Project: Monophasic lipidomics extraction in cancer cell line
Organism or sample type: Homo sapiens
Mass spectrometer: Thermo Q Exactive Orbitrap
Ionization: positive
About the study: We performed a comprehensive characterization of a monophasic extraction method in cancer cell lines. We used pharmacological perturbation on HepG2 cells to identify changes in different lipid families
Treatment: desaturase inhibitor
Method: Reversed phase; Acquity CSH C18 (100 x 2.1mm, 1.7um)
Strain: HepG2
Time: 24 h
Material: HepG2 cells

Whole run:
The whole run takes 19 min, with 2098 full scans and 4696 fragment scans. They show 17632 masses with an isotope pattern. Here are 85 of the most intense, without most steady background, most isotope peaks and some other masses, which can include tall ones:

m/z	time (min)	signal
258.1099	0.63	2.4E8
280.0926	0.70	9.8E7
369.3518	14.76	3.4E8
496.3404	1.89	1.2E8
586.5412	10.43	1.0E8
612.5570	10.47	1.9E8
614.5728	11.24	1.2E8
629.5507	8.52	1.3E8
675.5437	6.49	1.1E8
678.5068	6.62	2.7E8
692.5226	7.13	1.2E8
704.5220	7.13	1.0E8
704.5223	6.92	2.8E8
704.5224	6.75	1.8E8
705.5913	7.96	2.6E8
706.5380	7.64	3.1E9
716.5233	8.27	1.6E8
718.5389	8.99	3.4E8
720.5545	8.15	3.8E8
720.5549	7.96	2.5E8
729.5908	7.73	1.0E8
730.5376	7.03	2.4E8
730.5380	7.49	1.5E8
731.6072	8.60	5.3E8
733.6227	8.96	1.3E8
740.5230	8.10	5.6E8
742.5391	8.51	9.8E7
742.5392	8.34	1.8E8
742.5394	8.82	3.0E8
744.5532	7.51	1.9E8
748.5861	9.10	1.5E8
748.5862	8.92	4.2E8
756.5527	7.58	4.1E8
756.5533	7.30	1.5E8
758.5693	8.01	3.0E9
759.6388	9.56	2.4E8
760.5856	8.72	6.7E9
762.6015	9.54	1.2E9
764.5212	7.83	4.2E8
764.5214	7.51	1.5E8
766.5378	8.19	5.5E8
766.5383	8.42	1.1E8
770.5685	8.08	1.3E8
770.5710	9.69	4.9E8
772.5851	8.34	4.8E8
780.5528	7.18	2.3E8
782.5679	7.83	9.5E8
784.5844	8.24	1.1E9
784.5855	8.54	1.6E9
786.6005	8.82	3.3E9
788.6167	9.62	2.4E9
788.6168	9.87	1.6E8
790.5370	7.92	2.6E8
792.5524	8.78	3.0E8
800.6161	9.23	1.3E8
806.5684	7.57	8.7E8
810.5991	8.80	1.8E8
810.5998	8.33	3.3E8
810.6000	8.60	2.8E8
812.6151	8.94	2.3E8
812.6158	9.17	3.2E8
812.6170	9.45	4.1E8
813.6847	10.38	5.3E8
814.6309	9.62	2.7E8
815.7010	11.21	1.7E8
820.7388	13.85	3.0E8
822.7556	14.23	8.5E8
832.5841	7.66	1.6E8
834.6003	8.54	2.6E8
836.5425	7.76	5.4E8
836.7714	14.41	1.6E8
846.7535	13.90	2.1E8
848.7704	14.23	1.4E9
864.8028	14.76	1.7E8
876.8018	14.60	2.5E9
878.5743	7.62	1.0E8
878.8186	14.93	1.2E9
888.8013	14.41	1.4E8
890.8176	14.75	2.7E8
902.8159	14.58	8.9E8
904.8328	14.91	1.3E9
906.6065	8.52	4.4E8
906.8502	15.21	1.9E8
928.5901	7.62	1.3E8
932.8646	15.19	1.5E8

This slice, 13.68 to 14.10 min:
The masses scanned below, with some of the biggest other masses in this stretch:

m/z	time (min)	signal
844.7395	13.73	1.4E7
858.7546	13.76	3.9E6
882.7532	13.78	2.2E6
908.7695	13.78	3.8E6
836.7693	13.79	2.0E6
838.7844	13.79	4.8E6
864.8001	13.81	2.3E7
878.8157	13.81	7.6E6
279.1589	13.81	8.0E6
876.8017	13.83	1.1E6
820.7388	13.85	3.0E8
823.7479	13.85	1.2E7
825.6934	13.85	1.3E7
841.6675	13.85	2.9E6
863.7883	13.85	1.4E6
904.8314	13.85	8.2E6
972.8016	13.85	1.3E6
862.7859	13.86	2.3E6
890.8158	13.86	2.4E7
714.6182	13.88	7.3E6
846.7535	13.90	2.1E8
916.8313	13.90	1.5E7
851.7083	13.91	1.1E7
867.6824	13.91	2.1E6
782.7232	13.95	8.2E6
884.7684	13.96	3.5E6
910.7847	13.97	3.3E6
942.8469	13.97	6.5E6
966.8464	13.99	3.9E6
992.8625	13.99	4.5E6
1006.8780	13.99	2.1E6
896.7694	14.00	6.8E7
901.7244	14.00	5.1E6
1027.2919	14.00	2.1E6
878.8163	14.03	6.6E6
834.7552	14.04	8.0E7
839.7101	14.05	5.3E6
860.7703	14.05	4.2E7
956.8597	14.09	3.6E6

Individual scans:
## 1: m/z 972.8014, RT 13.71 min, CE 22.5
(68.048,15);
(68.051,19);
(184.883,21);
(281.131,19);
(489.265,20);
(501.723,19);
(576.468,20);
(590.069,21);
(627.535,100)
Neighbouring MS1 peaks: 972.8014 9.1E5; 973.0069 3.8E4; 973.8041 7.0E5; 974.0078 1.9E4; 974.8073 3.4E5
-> C63H106NO6+; most likely C63H102O6 as [M+NH4]+. No structure assigned. Likely class: Glycerolipids.
Peaks: m/z 281.131 C22H17+ | m/z 489.265 C31H37O5+ | m/z 627.535 C41H71O4+

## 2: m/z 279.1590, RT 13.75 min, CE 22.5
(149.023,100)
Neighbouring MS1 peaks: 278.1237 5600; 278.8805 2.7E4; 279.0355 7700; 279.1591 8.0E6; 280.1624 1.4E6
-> C16H23O4+; most likely C16H22O4 as [M+H]+. No structure assigned. Likely class: Benzene and substituted derivatives.
Candidates for C16H22O4 [M+H]+, with the chance of each: Dibutyl phthalate, CCCCOC(=O)c1ccccc1C(=O)OCCCC: 0.44 | Diisobutyl phthalate, CC(C)COC(=O)c1ccccc1C(=O)OCC(C)C: 0.07 | Butyl isobutyl phthalate, CCCCOC(=O)c1ccccc1C(=O)OCC(C)C: 0.06 | Octyl hydrogen phthalate, CCCCCCCCOC(=O)c1ccccc1C(=O)O: 0.05 | something else: 0.38
Peaks: m/z 149.023 C8H5O3+

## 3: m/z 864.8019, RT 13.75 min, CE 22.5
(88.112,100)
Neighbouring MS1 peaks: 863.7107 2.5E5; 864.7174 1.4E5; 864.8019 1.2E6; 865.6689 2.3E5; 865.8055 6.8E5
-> Tentative composition C54H106NO6+. Likely class: Glycerolipids.

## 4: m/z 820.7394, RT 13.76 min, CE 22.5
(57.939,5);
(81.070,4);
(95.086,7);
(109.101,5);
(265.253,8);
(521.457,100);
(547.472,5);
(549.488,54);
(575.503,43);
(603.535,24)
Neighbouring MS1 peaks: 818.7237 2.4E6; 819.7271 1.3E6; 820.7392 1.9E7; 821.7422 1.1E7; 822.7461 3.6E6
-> [M+NH4]+ of TG 48:2, C51H94O6 (rule-based lipid annotation).
Peaks: m/z 81.070 C6H9+ | m/z 95.086 C7H11+ | m/z 109.101 C8H13+ | m/z 265.253 C18H33O+ | m/z 521.457 C33H61O4+ | m/z 547.472 C35H63O4+ | m/z 549.488 C35H65O4+ | m/z 575.503 C37H67O4+ | m/z 603.535 C39H71O4+

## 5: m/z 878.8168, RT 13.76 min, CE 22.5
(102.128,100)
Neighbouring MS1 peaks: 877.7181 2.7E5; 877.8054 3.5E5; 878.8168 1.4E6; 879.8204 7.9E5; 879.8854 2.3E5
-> Tentative composition C55H108NO6+. Likely class: Glycerolipids.

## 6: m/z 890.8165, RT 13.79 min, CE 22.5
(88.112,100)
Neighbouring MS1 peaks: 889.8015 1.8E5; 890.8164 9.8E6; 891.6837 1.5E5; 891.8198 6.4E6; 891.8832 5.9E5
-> Tentative composition C56H108NO6+.

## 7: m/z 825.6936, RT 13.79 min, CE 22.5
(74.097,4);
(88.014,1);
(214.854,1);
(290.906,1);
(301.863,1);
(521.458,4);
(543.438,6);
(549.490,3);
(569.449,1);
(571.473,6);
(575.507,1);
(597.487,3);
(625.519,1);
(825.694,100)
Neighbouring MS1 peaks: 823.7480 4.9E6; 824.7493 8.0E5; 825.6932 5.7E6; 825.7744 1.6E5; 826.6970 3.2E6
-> Comes out with scan 4, and the two masses fit one molecule, C51H94O6, as [M+NH4]+ there and [M+Na]+ here. That would make the ion C51H94NaO6+.
Peaks: m/z 521.458 C33H61O4+ | m/z 549.490 C35H65O4+ | m/z 597.487 C37H66NaO4+ | m/z 625.519 C39H70NaO4+ | m/z 825.694 C51H94NaO6+ (precursor)

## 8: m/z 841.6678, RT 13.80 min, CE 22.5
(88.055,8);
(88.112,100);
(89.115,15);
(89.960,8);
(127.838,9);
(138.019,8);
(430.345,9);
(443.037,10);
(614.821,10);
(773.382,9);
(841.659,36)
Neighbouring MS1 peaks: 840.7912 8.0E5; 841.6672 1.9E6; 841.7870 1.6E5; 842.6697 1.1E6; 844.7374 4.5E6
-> Elutes with scan 4, and together they fit one molecule, C51H94O6, as [M+NH4]+ there and [M+K]+ here. The ion is then C51H94KO6+.

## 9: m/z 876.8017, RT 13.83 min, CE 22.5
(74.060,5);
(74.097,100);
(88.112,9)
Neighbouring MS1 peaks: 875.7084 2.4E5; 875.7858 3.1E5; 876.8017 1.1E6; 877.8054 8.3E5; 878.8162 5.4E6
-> The ion is C55H106NO6+.

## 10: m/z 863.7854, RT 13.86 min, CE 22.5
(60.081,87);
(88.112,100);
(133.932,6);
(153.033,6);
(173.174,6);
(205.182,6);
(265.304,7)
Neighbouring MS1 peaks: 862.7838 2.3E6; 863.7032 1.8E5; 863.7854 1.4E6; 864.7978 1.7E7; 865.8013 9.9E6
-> Tentative composition C54H104NO6+. The selected precursor is its M+1 isotope peak.

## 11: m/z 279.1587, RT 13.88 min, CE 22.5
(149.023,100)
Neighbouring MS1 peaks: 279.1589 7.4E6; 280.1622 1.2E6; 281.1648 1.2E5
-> C16H23O4+; most likely C16H22O4 as [M+H]+. No structure assigned.
Candidates for C16H22O4 [M+H]+, with the chance of each: Dibutyl phthalate, CCCCOC(=O)c1ccccc1C(=O)OCCCC: 0.44 | Diisobutyl phthalate, CC(C)COC(=O)c1ccccc1C(=O)OCC(C)C: 0.09 | Butyl isobutyl phthalate, CCCCOC(=O)c1ccccc1C(=O)OCC(C)C: 0.05 | Octyl hydrogen phthalate, CCCCCCCCOC(=O)c1ccccc1C(=O)O: 0.05 | something else: 0.37
Peaks: m/z 149.023 C8H5O3+

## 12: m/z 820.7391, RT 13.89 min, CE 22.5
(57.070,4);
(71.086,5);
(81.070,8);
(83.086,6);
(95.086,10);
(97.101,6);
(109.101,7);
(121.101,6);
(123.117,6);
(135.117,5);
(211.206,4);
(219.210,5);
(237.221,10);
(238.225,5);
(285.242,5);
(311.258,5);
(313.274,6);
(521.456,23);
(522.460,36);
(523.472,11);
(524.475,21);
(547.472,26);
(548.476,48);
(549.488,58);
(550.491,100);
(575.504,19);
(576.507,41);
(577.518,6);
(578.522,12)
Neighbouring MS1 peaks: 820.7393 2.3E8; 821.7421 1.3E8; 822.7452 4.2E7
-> triacylglycerol; TG 48:2; C51H94O6; [M+NH4]+.
Peaks: m/z 57.070 C4H9+ | m/z 71.086 C5H11+ | m/z 81.070 C6H9+ | m/z 83.086 C6H11+ | m/z 95.086 C7H11+ | m/z 97.101 C7H13+ | m/z 109.101 C8H13+ | m/z 121.101 C9H13+ | m/z 123.117 C9H15+ | m/z 135.117 C10H15+ | m/z 211.206 C14H27O+ | m/z 219.210 C16H27+ | m/z 237.221 C16H29O+ | m/z 285.242 C17H33O3+ | m/z 311.258 C19H35O3+ | m/z 313.274 C19H37O3+ | m/z 521.456 C33H61O4+ | m/z 523.472 C33H63O4+ | m/z 547.472 C35H63O4+ | m/z 549.488 C35H65O4+ | m/z 575.504 C37H67O4+ | m/z 577.518 C37H69O4+

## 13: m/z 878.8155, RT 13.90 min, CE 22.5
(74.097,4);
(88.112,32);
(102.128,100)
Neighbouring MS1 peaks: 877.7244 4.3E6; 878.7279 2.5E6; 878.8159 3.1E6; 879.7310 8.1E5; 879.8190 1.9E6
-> Tentative composition C55H108NO6+. Likely class: Glycerolipids.

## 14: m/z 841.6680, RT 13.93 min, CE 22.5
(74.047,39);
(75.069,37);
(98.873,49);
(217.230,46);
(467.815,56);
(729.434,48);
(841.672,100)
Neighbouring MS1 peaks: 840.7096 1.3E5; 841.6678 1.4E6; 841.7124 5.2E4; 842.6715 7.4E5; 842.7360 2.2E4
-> Comes out with scan 4, and together they fit one molecule, C51H94O6, as [M+NH4]+ there and [M+K]+ here. So this ion is probably C51H94KO6+.

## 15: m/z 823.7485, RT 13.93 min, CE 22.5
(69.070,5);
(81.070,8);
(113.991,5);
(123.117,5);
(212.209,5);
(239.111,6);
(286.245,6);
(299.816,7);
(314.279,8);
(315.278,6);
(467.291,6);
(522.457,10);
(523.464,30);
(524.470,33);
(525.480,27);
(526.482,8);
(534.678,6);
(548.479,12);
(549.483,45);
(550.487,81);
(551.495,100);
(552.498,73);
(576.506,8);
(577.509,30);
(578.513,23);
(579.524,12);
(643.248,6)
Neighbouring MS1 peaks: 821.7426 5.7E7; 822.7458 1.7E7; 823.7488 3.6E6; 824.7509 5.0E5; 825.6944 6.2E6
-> The ion is C50H99N2O6+. This ion alone may not settle the call.

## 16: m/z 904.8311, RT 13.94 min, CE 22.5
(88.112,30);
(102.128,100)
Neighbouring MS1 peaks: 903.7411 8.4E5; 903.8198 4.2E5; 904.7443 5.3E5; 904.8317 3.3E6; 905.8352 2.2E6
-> Tentative composition C57H110NO6+.

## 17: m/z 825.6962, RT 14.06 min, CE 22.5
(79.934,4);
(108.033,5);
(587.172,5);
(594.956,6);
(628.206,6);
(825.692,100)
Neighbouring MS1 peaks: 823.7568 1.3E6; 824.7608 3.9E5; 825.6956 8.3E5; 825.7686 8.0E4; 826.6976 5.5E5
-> This mass peaks at the same time as that of scan 4, and the two masses fit one molecule, C51H94O6, as [M+NH4]+ there and [M+Na]+ here. That would make the ion C51H94NaO6+.

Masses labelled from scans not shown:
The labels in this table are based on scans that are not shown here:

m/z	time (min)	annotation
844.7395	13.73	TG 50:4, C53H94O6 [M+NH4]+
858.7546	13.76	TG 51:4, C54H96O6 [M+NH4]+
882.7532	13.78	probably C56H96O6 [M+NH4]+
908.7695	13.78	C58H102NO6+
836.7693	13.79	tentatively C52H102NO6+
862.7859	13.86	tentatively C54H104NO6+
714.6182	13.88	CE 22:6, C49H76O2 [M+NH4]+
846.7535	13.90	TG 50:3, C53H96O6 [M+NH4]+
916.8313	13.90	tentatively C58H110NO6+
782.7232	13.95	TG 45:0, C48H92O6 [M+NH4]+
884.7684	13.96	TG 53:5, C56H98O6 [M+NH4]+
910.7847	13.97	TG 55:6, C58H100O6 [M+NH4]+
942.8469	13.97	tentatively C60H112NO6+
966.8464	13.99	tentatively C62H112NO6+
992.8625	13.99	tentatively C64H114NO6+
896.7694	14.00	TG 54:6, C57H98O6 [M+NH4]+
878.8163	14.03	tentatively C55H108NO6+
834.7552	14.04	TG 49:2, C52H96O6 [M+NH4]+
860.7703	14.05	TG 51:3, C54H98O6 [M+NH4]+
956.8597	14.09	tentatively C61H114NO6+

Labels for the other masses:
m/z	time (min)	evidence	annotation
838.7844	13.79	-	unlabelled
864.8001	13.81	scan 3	tentatively C54H106NO6+
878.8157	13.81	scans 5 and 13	tentatively C55H108NO6+
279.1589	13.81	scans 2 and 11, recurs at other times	probably C16H22O4 [M+H]+ (perhaps background, or a peak's tail)
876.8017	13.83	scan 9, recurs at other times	C55H106NO6+ (perhaps background, or a peak's tail)
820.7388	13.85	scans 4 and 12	TG 48:2, C51H94O6 [M+NH4]+
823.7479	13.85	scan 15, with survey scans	probably an isotope peak of 820.7388, and not the ion that its scan alone suggests
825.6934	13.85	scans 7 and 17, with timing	probably [M+Na]+ of the molecule that gives 820.7388 (TG 48:2)
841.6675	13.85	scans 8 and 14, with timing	probably [M+K]+ of the molecule that gives 820.7388 (TG 48:2)
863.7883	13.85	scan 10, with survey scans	probably an isotope peak of 862.7859
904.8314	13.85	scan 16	tentatively C57H110NO6+
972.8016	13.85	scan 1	probably C63H102O6 [M+NH4]+
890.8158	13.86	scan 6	tentatively C56H108NO6+
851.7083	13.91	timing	probably [M+Na]+ of the molecule that gives 846.7535 (TG 50:3)
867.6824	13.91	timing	probably [M+K]+ of the molecule that gives 846.7535 (TG 50:3)
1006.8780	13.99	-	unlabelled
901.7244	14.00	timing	probably [M+Na]+ of the molecule that gives 896.7694 (TG 54:6)
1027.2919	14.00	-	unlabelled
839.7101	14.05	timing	probably [M+Na]+ of the molecule that gives 834.7552 (TG 49:2)

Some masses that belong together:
- At 13.85 min, 3 masses probably come from one molecule, TG 48:2 (C51H94O6): 820.7388 [M+NH4]+, 825.6934 [M+Na]+ and 841.6675 [M+K]+.
- At 13.90 min, 3 masses probably come from one molecule, TG 50:3 (C53H96O6): 846.7535 [M+NH4]+, 851.7083 [M+Na]+ and 867.6824 [M+K]+.
- At 14.00 min, 2 masses probably come from one molecule, TG 54:6 (C57H98O6): 896.7694 [M+NH4]+ and 901.7244 [M+Na]+.
- At 14.04 min, 2 masses probably come from one molecule, TG 49:2 (C52H96O6): 834.7552 [M+NH4]+ and 839.7101 [M+Na]+.